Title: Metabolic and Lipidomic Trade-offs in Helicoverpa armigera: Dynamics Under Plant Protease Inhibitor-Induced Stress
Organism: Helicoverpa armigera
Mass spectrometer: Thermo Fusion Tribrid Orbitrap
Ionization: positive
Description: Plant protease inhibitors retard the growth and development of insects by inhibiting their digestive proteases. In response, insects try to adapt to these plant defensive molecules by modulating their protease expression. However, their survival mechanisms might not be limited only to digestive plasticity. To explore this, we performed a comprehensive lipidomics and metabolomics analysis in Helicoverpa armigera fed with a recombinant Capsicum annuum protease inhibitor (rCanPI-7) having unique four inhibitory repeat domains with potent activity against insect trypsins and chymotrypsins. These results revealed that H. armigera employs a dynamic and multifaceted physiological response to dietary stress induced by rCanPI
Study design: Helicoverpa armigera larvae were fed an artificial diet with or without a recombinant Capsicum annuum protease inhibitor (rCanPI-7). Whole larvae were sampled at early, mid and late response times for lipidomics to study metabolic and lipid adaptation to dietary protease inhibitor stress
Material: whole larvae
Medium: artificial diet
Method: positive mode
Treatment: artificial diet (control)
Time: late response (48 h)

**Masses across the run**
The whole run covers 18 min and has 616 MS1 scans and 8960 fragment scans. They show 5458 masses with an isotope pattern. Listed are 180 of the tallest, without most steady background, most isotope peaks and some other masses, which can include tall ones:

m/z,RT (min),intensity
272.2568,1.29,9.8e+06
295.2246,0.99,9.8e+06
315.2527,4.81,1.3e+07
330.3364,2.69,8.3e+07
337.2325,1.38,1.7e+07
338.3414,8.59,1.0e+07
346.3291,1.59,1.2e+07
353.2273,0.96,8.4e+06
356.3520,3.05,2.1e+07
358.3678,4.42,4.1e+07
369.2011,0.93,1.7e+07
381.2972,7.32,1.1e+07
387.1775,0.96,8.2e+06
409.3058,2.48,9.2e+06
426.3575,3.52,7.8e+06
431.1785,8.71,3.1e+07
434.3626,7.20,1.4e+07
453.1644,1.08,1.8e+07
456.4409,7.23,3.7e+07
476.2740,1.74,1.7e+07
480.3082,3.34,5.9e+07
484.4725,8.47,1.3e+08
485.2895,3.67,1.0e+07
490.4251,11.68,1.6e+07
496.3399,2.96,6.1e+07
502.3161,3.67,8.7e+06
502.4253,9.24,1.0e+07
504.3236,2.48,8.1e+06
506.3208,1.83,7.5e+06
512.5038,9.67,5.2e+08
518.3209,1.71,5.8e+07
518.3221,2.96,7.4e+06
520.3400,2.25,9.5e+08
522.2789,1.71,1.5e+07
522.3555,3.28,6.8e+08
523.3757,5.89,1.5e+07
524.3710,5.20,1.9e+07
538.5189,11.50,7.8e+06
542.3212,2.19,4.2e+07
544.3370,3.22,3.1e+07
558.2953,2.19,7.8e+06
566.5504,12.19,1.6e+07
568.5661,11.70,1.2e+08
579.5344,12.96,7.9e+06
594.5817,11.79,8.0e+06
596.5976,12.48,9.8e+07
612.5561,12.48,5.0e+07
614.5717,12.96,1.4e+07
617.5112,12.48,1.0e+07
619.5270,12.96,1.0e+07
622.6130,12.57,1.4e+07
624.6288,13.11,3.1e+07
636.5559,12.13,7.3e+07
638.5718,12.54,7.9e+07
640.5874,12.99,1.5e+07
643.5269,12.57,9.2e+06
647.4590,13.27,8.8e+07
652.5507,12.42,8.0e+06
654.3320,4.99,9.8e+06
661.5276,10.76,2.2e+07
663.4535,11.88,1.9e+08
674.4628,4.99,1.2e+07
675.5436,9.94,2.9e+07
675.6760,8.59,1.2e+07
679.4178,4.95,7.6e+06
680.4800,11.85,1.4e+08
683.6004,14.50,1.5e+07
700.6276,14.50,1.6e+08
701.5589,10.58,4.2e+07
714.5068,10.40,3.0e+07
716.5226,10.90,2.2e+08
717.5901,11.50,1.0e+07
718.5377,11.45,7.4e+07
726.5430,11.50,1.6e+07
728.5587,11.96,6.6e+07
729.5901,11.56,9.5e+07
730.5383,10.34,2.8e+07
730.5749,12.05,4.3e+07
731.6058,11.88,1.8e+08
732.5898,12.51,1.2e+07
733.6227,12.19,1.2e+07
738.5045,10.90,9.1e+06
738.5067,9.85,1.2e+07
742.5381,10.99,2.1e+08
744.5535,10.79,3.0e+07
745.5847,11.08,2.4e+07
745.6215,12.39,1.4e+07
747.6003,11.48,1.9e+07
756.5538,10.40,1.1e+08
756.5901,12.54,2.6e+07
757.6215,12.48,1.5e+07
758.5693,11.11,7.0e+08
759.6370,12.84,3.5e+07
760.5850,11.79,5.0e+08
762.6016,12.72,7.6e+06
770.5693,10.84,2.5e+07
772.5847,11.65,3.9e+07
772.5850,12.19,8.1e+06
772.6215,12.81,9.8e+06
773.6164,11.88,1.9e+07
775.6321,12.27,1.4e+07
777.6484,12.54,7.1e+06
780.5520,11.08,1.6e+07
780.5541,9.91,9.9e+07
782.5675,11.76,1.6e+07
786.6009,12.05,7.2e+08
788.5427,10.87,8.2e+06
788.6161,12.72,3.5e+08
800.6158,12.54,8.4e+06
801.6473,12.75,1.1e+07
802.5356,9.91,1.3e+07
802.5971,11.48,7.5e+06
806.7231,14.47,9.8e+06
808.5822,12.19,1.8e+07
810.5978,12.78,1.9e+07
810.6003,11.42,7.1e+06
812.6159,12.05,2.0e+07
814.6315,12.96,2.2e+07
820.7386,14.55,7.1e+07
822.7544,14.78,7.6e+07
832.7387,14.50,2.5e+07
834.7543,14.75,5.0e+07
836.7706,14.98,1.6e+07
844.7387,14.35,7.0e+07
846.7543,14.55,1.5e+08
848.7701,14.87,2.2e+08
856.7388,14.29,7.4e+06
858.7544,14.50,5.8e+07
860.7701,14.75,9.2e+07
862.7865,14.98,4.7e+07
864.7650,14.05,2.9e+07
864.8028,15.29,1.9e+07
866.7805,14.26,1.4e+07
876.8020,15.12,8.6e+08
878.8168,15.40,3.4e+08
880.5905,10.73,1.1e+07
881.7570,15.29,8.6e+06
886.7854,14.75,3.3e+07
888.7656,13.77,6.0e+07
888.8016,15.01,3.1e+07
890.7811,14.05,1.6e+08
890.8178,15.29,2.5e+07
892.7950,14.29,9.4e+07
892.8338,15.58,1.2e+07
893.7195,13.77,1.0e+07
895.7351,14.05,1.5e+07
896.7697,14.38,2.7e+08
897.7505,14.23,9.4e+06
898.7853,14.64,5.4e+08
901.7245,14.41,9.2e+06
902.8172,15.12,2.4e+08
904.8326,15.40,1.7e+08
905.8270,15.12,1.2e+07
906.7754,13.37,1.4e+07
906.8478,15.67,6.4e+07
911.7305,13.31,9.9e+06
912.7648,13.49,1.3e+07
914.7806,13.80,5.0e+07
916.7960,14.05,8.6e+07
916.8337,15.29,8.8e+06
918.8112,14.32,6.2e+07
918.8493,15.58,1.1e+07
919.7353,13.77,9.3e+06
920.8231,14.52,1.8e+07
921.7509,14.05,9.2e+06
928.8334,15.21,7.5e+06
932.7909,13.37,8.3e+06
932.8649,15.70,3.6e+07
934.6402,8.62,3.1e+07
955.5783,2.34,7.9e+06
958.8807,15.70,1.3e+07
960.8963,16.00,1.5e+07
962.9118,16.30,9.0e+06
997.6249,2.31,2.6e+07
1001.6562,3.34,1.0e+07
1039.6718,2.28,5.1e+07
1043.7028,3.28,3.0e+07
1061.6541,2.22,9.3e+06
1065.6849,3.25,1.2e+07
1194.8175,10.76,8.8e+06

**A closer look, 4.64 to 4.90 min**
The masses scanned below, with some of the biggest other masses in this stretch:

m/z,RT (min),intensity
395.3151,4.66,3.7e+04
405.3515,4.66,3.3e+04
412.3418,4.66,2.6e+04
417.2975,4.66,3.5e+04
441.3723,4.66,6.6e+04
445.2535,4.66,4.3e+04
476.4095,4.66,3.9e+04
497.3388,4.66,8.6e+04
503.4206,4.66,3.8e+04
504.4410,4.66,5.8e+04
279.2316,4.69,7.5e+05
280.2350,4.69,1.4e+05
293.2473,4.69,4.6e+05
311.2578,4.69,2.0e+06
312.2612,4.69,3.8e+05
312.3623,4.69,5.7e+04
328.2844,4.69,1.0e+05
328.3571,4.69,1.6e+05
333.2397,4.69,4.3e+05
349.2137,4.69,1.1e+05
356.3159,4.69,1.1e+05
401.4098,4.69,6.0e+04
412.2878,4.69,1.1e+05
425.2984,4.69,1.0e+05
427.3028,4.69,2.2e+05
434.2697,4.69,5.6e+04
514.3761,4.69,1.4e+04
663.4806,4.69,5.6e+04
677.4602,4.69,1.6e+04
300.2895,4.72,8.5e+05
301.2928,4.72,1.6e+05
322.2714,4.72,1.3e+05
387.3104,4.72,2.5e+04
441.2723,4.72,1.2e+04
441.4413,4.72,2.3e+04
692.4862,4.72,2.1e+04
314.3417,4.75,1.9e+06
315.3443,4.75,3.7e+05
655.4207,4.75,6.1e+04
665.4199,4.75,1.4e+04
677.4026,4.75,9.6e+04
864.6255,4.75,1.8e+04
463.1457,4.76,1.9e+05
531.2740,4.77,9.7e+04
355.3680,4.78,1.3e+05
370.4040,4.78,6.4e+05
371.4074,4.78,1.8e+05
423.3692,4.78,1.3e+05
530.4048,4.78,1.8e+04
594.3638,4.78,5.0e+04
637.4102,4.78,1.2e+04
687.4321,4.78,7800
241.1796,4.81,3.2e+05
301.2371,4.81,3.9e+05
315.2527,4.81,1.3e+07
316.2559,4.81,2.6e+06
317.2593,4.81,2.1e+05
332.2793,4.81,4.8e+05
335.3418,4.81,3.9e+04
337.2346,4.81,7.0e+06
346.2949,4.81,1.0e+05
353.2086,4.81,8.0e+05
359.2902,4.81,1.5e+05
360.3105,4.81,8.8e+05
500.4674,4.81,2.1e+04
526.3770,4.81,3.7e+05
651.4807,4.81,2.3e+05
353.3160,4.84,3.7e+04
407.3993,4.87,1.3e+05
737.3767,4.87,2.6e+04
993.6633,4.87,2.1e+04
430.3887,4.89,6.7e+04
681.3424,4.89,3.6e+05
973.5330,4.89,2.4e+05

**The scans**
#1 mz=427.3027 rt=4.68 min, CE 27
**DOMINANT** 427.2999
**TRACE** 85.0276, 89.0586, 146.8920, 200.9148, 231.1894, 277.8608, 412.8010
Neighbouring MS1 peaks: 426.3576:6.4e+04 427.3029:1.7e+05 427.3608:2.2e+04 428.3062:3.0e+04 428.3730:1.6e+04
Ion formula probably C22H44NaO6+.

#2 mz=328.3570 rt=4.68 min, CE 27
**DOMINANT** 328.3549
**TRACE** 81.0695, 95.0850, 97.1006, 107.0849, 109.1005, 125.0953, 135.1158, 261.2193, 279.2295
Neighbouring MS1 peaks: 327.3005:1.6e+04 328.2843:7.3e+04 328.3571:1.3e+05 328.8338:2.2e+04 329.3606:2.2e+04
Ion C21H46NO+; neutral C21H45NO, RDBE 0; structure open.
Peak assignments:
- 328.3549 = C21H46NO+ precursor
- 109.1005 = C8H13+
- 97.1006 = C7H13+
- 95.0850 = C7H11+
- 81.0695 = C6H9+

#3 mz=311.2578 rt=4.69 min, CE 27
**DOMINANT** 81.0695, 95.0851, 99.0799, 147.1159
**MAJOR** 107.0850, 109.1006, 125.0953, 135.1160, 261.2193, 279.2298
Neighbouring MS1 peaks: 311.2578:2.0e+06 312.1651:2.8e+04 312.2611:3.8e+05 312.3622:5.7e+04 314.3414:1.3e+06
A weak lead: FA 18:2;O methyl ester, C19H34O3, [M+H]+. (p = 0.53).
Peak assignments:
- 279.2298 = C18H31O2+ (loss of CH4O)
- 261.2193 = C18H29O+
- 147.1159 = C11H15+
- 135.1160 = C10H15+ (loss of C9H20O3)
- 125.0953 = C8H13O+ (loss of C11H22O2)
- 109.1006 = C8H13+
- 107.0850 = C8H11+
- 99.0799 = C6H11O+
- 95.0851 = C7H11+
- 81.0695 = C6H9+

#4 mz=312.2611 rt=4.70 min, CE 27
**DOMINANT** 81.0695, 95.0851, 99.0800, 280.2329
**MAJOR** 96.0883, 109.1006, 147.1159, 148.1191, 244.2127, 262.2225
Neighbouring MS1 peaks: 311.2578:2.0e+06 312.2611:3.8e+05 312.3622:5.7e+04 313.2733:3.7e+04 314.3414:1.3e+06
The ion is C19H35O3+. What was isolated is the M+1 isotope of that ion.

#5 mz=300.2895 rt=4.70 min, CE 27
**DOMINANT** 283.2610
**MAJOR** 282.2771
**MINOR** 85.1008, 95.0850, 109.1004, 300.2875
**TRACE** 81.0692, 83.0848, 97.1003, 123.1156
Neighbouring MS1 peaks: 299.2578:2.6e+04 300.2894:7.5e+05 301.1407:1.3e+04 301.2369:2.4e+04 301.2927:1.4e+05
[M+H]+ of C18H37NO2; probably Palmitoylethanolamide, CCCCCCCCCCCCCCCC(=O)NCCO or a near isomer. (p = 0.76).
Peak assignments:
- 300.2875 = C18H38NO2+ precursor
- 283.2610 = C18H35O2+ (loss of NH3)
- 282.2771 = C18H36NO+ (loss of H2O)
- 123.1156 = C9H15+
- 109.1004 = C8H13+
- 97.1003 = C7H13+
- 95.0850 = C7H11+
- 85.1008 = C6H13+
- 83.0848 = C6H11+
- 81.0692 = C6H9+

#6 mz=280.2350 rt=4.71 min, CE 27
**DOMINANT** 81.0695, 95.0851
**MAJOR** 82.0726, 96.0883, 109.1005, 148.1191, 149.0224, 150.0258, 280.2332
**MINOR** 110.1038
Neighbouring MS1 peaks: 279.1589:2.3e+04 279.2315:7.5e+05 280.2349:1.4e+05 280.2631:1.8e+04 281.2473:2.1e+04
The ion is C18H31O2+. What was isolated is the M+1 isotope of that ion.

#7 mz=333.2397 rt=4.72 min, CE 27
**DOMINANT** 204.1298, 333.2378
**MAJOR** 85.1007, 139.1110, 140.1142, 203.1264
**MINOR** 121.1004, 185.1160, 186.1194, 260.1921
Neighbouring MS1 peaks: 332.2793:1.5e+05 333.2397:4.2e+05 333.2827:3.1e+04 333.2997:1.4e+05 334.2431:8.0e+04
Elutes with scan 3, and together they fit one molecule, C19H34O3, as [M+H]+ there and [M+Na]+ here. The ion is then C19H34NaO3+.

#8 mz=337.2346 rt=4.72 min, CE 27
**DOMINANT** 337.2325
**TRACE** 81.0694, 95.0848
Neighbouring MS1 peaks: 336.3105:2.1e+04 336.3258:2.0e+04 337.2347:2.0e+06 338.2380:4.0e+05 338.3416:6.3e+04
Likely Dibutyl sebacate, CCCCOC(=O)CCCCCCCCC(=O)OCCCC (C18H34O4, [M+Na]+). Another ion of the same compound would help confirm this. (p = 0.83).
Peak assignments:
- 337.2325 = C18H34NaO4+ precursor
- 95.0848 = C7H11+
- 81.0694 = C6H9+

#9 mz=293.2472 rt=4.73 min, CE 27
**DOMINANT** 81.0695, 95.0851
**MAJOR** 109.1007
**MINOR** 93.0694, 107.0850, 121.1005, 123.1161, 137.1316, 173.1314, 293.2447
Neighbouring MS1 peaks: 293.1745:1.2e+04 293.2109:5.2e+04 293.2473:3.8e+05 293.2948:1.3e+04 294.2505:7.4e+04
Appears at about the same time as scan 3, and together they fit one molecule, C19H34O3, as [M+H]+ there and [M+H-H2O]+ here. The ion is then C19H33O2+.
Peak assignments:
- 293.2447 = C19H33O2+ precursor
- 137.1316 = C10H17+ (loss of C9H16O2)
- 123.1161 = C9H15+ (loss of C10H18O2)
- 121.1005 = C9H13+ (loss of C10H20O2)
- 109.1007 = C8H13+ (loss of C11H20O2)
- 107.0850 = C8H11+ (loss of C11H22O2)
- 95.0851 = C7H11+ (loss of C12H22O2)
- 93.0694 = C7H9+
- 81.0695 = C6H9+

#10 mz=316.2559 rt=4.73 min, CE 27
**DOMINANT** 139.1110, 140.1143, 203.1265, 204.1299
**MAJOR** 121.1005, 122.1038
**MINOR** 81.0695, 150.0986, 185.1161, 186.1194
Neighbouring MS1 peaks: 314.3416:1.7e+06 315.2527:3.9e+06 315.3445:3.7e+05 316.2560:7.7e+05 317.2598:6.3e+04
Likely Dibutyl sebacate, CCCCOC(=O)CCCCCCCCC(=O)OCCCC (C18H34O4, [M+H]+). What was isolated is the M+1 isotope of that ion. (p = 0.81)

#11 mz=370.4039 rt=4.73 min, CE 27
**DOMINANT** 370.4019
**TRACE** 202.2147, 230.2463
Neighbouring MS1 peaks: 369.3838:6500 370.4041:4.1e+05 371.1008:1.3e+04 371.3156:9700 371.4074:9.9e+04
The ion is C24H52NO+. (p = 0.98).
Peak assignments:
- 370.4019 = C24H52NO+ precursor
- 230.2463 = C14H32NO+ (loss of C10H20)
- 202.2147 = C12H28NO+ (loss of C12H24)

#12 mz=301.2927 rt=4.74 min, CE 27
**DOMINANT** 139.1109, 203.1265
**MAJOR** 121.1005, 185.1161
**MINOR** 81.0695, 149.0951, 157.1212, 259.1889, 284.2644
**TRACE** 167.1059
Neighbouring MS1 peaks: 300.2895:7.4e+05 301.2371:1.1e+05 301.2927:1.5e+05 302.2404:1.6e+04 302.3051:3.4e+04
The ion is C18H38NO2+. What was isolated is the M+1 isotope of that ion.

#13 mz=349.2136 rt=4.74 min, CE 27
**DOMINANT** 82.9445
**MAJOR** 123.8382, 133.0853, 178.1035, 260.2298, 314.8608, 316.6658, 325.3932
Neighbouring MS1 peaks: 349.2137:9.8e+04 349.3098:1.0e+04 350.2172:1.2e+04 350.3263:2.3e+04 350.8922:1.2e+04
Comes out with scan 3, and together they fit one molecule, C19H34O3, as [M+H]+ there and [M+K]+ here. That would make the ion C19H34KO3+.

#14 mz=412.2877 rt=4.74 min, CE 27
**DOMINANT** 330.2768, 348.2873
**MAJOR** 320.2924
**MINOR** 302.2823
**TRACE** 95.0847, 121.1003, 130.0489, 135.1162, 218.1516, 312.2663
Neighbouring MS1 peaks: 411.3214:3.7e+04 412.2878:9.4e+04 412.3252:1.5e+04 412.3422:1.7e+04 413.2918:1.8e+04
Ion formula probably C23H42NO3S+. (p = 0.54).
Peak assignments:
- 348.2873 = C22H38NO2+ (loss of CH4OS)
- 330.2768 = C22H36NO+
- 320.2924 = C21H38NO+ (loss of C2H4O2S)
- 312.2663 = C22H34N+
- 302.2823 = C21H36N+ (loss of C2H6O3S)
- 135.1162 = C10H15+
- 130.0489 = C5H8NO3+
- 121.1003 = C9H13+
- 95.0847 = C7H11+

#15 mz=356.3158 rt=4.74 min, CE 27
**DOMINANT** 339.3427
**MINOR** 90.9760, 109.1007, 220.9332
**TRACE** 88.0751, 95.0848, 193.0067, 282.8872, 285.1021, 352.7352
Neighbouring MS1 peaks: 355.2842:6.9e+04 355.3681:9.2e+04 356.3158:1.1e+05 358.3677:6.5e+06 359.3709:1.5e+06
Ion formula probably C21H42NO3+. The call may need more than this one scan.

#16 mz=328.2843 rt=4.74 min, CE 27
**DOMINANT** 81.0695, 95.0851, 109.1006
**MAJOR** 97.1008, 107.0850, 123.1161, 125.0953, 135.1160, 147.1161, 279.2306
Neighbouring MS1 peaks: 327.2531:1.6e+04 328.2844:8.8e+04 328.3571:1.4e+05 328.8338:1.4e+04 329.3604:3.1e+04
Appears at about the same time as scan 3, and together they fit one molecule, C19H34O3, as [M+H]+ there and [M+NH4]+ here. So this ion is probably C19H38NO3+.
Peak assignments:
- 279.2306 = C18H31O2+
- 147.1161 = C11H15+
- 135.1160 = C10H15+
- 125.0953 = C8H13O+
- 123.1161 = C9H15+
- 109.1006 = C8H13+
- 107.0850 = C8H11+
- 97.1008 = C7H13+
- 95.0851 = C7H11+
- 81.0695 = C6H9+

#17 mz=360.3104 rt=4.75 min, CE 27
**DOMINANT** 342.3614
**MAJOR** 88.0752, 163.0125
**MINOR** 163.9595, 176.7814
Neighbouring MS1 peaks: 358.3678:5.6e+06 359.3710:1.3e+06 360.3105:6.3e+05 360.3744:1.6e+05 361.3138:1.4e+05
The ion is C20H42NO4+. Another ion of the same compound would help confirm this.

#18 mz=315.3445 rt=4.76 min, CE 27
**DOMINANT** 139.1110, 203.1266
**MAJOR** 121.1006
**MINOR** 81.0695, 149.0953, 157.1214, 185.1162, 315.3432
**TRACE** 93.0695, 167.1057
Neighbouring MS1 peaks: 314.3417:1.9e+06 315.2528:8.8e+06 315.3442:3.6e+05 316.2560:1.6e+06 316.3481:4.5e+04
The ion is C20H44NO+. What was isolated is the M+1 isotope of that ion. The spectrum may be mixed.

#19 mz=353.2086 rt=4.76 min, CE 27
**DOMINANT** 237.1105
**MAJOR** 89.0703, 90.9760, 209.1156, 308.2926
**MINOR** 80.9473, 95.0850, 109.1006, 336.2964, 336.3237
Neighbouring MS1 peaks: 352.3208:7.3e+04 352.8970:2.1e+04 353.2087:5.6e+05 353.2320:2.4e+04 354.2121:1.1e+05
Appears at about the same time as scan 8, and the two masses fit one molecule, C18H34O4, as [M+Na]+ there and [M+K]+ here. The ion is then C18H34KO4+.

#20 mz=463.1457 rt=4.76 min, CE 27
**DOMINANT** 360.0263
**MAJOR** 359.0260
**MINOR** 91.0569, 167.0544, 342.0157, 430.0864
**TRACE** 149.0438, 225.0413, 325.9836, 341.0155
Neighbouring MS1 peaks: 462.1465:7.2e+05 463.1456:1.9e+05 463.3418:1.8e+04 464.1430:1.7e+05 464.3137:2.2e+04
Likely siloxane background ion. (p = 0.95)

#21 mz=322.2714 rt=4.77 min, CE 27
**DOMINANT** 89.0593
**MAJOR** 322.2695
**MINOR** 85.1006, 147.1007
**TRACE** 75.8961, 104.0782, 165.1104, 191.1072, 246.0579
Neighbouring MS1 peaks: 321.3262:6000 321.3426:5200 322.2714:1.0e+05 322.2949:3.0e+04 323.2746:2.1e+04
Appears at about the same time as scan 5, and the two masses fit one molecule, C18H37NO2, as [M+H]+ there and [M+Na]+ here. [M+Na]+ of C18H37NO2; probably Palmitoylethanolamide, CCCCCCCCCCCCCCCC(=O)NCCO or a near isomer. Another ion of the same compound would help confirm this. (p = 0.71).
Peak assignments:
- 322.2695 = C18H37NNaO2+ precursor
- 85.1006 = C6H13+

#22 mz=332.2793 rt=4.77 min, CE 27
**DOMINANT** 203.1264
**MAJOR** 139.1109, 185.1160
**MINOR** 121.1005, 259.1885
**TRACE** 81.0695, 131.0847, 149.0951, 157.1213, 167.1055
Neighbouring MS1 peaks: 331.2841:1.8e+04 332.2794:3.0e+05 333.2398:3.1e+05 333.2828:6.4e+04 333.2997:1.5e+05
Comes out with scan 8, and together they fit one molecule, C18H34O4, as [M+Na]+ there and [M+NH4]+ here. Likely Dibutyl sebacate, CCCCOC(=O)CCCCCCCCC(=O)OCCCC (C18H34O4, [M+NH4]+). (p = 0.76). Class: Fatty Acyls.
Ranked candidates for C18H34O4 [M+NH4]+:
- Dibutyl sebacate, CCCCOC(=O)CCCCCCCCC(=O)OCCCC (0.76)
- 1-O-butyl 10-O-(2-methylpropyl) decanedioate, CCCCOC(=O)CCCCCCCCC(=O)OCC(C)C (0.03)
- other (0.21)
Peak assignments:
- 259.1885 = C14H27O4+ (*OC(=O)CCCCCCCCC(=O)OCCCC)
- 203.1264 = C10H19O4+ (loss of C8H19N)
- 167.1055 = C10H15O2+
- 157.1213 = C9H17O2+ (*CCCCC(=O)OCCCC)
- 149.0951 = C10H13O+
- 139.1109 = C9H15O+
- 121.1005 = C9H13+

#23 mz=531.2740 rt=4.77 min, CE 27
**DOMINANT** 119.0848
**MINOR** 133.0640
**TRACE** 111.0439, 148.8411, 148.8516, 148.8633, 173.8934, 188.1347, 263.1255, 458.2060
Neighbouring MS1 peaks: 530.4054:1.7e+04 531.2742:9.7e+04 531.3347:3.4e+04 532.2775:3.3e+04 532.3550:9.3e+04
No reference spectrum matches. Ranked ion formulas (unconfirmed): C33H39O6+ 0.77. Under C33H39O6+: peaks explained: 133.0640 C9H9O+, 119.0848 C9H11+.

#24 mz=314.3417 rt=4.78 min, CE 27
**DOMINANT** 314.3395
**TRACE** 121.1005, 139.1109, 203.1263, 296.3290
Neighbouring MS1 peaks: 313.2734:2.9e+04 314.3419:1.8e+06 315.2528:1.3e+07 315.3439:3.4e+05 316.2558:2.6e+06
The ion is C20H44NO+. (p = 0.98).
Ranked candidates for C20H43NO [M+H]+:
- Paecilaminol, CCC(C)CC(C)CCCCCCCCCCC(O)C(C)N (0.20)
- other (0.80)
Peak assignments:
- 314.3395 = C20H44NO+ precursor
- 296.3290 = C20H42N+ (loss of H2O)

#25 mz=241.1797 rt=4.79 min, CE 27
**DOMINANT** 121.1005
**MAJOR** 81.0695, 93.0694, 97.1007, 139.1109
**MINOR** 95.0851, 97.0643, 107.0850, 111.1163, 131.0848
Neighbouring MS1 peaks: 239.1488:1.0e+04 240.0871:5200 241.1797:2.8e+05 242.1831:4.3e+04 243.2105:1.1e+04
The ion is C14H25O3+. (p = 0.93).
Peak assignments:
- 139.1109 = C9H15O+ (loss of C5H10O2)
- 131.0848 = C10H11+
- 121.1005 = C9H13+ (loss of C5H12O3)
- 111.1163 = C8H15+ (loss of C6H10O3)
- 107.0850 = C8H11+ (loss of C6H14O3)
- 97.1007 = C7H13+ (loss of C7H12O3)
- 97.0643 = C6H9O+ (loss of C8H16O2)
- 95.0851 = C7H11+ (loss of C7H14O3)
- 93.0694 = C7H9+ (loss of C7H16O3)
- 81.0695 = C6H9+ (loss of C8H16O3)

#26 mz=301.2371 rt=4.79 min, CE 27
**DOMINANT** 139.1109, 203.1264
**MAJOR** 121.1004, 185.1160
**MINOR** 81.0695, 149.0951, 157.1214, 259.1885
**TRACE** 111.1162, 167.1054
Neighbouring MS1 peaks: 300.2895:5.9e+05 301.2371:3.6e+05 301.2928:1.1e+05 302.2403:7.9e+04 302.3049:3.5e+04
C17H33O4+; most likely C17H32O4 as [M+H]+. No structure assigned. (p = 0.82).
Ranked candidates for C17H32O4 [M+H]+:
- 10-O-butyl 1-O-propyl decanedioate, CCCCOC(=O)CCCCCCCCC(=O)OCCC (0.23)
- 10-O-(2-methylpropyl) 1-O-propyl decanedioate, CCCOC(=O)CCCCCCCCC(=O)OCC(C)C (0.03)
- other (0.74)
Peak assignments:
- 259.1885 = C14H27O4+ (loss of C3H6)
- 203.1264 = C10H19O4+ (loss of C7H14)
- 185.1160 = C10H17O3+ (loss of C7H16O)
- 157.1214 = C9H17O2+ (loss of C8H16O2)
- 149.0951 = C10H13O+
- 139.1109 = C9H15O+ (loss of C8H18O3)
- 121.1004 = C9H13+
- 111.1162 = C8H15+ (loss of C9H18O4)
- 81.0695 = C6H9+

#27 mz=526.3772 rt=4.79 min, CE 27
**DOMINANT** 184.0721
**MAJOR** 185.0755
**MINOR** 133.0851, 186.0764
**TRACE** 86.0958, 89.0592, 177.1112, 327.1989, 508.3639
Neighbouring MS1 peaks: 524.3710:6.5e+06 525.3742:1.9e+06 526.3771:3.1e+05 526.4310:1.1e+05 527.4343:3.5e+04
Ion formula probably C26H55NO7P+. What was isolated is the M+2 isotope of that ion. (p = 0.90)

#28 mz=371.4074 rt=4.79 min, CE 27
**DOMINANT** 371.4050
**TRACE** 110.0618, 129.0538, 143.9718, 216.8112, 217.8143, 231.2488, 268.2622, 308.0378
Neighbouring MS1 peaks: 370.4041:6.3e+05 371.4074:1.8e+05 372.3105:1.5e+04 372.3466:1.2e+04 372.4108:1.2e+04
Ion formula probably C24H52NO+. What was isolated is the M+1 isotope of that ion.

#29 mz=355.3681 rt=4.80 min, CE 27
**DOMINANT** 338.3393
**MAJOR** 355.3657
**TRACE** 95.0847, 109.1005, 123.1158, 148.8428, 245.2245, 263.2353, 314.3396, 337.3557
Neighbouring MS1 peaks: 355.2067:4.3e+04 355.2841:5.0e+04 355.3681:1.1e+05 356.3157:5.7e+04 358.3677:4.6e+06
C22H47N2O+; most likely C22H46N2O as [M+H]+. No structure assigned. (p = 0.96).
Peak assignments:
- 355.3657 = C22H47N2O+ precursor
- 338.3393 = C22H44NO+ (loss of NH3)
- 337.3557 = C22H45N2+ (loss of H2O)
- 314.3396 = C20H44NO+ (loss of C2H3N)
- 109.1005 = C8H13+
- 95.0847 = C7H11+

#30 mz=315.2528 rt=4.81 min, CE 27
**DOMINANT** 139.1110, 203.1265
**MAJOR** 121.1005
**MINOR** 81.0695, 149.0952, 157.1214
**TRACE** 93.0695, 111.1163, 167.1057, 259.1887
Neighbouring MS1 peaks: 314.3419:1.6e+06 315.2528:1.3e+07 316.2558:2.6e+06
Elutes with scan 8, and together they fit one molecule, C18H34O4, as [M+Na]+ there and [M+H]+ here. [M+H]+ of Dibutyl sebacate (C18H34O4); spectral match. C(CCCCC(=O)OCCCC)CCCC(=O)OCCCC Stereochemistry is not determined.
Peak assignments:
- 259.1887 = C14H27O4+ (*OC(=O)CCCCCCCCC(=O)OCCCC)
- 203.1265 = C10H19O4+ (loss of C8H16)
- 167.1057 = C10H15O2+
- 157.1214 = C9H17O2+ (*CCCCC(=O)OCCCC)
- 149.0952 = C10H13O+
- 139.1110 = C9H15O+ (loss of C9H20O3)
- 121.1005 = C9H13+
- 111.1163 = C8H15+
- 93.0695 = C7H9+
- 81.0695 = C6H9+

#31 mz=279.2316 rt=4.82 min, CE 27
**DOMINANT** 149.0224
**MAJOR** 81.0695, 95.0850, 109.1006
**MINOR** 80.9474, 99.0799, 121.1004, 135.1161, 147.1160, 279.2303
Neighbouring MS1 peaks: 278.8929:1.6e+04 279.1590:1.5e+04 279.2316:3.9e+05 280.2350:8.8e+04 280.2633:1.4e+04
The ion is C18H31O2+. (p = 1.00).
Peak assignments:
- 279.2303 = C18H31O2+ precursor
- 147.1160 = C11H15+ (loss of C7H16O2)
- 135.1161 = C10H15+ (loss of C8H16O2)
- 121.1004 = C9H13+ (loss of C9H18O2)
- 109.1006 = C8H13+ (loss of C10H18O2)
- 99.0799 = C6H11O+ (loss of C12H20O)
- 95.0850 = C7H11+ (loss of C11H20O2)
- 81.0695 = C6H9+ (loss of C12H22O2)

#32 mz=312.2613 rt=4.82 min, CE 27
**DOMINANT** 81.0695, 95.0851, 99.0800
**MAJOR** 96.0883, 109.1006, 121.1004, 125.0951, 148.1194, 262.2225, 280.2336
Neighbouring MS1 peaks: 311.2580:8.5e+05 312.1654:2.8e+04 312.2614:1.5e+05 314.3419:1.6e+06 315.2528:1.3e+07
The ion is C19H35O3+. What was isolated is the M+1 isotope of that ion. (p = 0.98)

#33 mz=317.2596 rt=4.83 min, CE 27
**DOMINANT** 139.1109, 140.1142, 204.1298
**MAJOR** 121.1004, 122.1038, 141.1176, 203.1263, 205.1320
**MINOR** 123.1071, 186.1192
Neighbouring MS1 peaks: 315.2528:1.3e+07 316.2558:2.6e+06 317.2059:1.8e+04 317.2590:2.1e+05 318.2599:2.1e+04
Ion formula probably C18H35O4+. What was isolated is the M+2 isotope of that ion.

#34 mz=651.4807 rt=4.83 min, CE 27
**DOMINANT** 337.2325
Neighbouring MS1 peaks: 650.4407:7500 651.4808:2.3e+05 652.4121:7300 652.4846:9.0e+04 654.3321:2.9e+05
Appears at about the same time as scan 8, and together they fit one molecule, C18H34O4, as [M+Na]+ there and [2M+Na]+ here. That would make the ion C36H68NaO8+.
Peak assignments:
- 337.2325 = C18H34NaO4+

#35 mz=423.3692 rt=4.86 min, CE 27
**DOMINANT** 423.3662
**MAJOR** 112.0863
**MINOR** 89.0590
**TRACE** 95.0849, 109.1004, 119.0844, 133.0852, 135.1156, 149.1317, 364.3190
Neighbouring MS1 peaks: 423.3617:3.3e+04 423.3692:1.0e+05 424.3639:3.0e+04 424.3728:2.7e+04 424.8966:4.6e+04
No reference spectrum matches. Ranked ion formulas (unconfirmed): C24H47N4O2+ 0.80. Top candidate: [M+H]+ of C24H46N4O2. Under C24H47N4O2+: peaks explained: 364.3190 C23H42NO2+, 149.1317 C11H17+, 135.1156 C10H15+, 119.0844 C9H11+, 112.0863 C5H10N3+, 109.1004 C8H13+, 95.0849 C7H11+.

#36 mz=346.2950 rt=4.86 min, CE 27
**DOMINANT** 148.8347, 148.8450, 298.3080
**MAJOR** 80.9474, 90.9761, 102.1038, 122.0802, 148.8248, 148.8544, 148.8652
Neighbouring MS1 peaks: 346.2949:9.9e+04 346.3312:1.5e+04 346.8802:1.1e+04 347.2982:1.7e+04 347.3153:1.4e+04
Ion formula probably C19H40NO4+. Another ion of the same compound would help confirm this.

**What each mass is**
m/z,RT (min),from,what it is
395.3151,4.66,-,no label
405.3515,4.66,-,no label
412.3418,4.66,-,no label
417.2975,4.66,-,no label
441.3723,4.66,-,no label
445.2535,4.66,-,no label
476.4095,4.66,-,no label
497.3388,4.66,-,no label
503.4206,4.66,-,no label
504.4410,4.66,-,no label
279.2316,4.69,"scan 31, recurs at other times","C18H31O2+ (perhaps background, or a peak's tail)"
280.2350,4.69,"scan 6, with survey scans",probably an isotope peak of 279.2316
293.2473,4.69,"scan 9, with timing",probably [M+H-H2O]+ of the molecule that gives 311.2578 (tentatively FA 18:2;O methyl ester)
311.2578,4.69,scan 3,"tentatively FA 18:2;O methyl ester, C19H34O3 [M+H]+"
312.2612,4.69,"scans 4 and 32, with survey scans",probably an isotope peak of 311.2578
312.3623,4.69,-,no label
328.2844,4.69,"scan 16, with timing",probably [M+NH4]+ of the molecule that gives 311.2578 (tentatively FA 18:2;O methyl ester)
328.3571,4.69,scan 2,C21H46NO+
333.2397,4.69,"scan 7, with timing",probably [M+Na]+ of the molecule that gives 311.2578 (tentatively FA 18:2;O methyl ester)
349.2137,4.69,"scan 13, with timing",probably [M+K]+ of the molecule that gives 311.2578 (tentatively FA 18:2;O methyl ester)
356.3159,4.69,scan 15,tentatively C21H42NO3+
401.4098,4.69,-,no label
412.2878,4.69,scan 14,tentatively C23H42NO3S+
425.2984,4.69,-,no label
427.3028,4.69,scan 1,tentatively C22H44NaO6+
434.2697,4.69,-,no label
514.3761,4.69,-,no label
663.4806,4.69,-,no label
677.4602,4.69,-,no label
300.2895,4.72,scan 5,"likely Palmitoylethanolamide or an isomer, C18H37NO2 [M+H]+"
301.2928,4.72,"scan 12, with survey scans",probably an isotope peak of 300.2895
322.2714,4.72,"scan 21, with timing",probably [M+Na]+ of the molecule that gives 300.2895 (likely Palmitoylethanolamide or an isomer)
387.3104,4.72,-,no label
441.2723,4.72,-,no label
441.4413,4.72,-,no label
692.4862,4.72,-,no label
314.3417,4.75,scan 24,C20H44NO+
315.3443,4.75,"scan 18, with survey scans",probably an isotope peak of 314.3417
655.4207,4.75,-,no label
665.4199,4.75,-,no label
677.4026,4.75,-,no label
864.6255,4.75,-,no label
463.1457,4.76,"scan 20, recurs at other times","probably a siloxane background ion (perhaps background, or a peak's tail)"
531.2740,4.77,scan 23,no label
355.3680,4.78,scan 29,probably C22H46N2O [M+H]+
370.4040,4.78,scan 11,C24H52NO+
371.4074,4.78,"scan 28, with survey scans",probably an isotope peak of 370.4040
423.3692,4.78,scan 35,no label
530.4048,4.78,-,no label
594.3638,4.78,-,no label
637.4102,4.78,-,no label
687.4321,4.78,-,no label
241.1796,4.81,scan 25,C14H25O3+
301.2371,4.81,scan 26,probably C17H32O4 [M+H]+
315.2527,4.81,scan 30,"putatively Dibutyl sebacate, C18H34O4 [M+H]+, usually a lab contaminant"
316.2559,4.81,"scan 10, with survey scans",probably an isotope peak of 315.2527
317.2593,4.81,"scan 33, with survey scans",probably an isotope peak of 315.2527
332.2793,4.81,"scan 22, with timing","probably [M+NH4]+ of the molecule that gives 315.2527 (putatively Dibutyl sebacate), usually a lab contaminant"
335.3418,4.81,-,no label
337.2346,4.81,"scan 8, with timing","probably [M+Na]+ of the molecule that gives 315.2527 (putatively Dibutyl sebacate), usually a lab contaminant"
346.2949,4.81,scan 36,tentatively C19H40NO4+
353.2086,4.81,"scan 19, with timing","probably [M+K]+ of the molecule that gives 315.2527 (putatively Dibutyl sebacate), usually a lab contaminant"
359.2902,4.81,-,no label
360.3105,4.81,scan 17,probably C20H42NO4+
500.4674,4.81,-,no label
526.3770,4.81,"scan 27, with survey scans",probably an isotope peak of 524.3709
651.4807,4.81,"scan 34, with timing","probably [2M+Na]+ of the molecule that gives 315.2527 (putatively Dibutyl sebacate), usually a lab contaminant"
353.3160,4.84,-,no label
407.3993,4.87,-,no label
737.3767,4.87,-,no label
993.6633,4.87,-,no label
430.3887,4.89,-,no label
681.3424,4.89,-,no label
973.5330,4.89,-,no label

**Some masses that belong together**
- At 4.69 min, 5 masses probably come from one molecule, tentatively FA 18:2;O methyl ester (C19H34O3): 311.2578 [M+H]+, 333.2397 [M+Na]+, 328.2844 [M+NH4]+, 349.2137 [M+K]+ and 293.2473 [M+H-H2O]+.
- At 4.72 min, 2 masses probably come from one molecule, likely Palmitoylethanolamide or an isomer (C18H37NO2): 300.2895 [M+H]+ and 322.2714 [M+Na]+.
- At 4.81 min, 5 masses probably come from one molecule, putatively Dibutyl sebacate (C18H34O4), usually a lab contaminant: 315.2527 [M+H]+, 337.2346 [M+Na]+, 332.2793 [M+NH4]+, 353.2086 [M+K]+ and 651.4807 [2M+Na]+.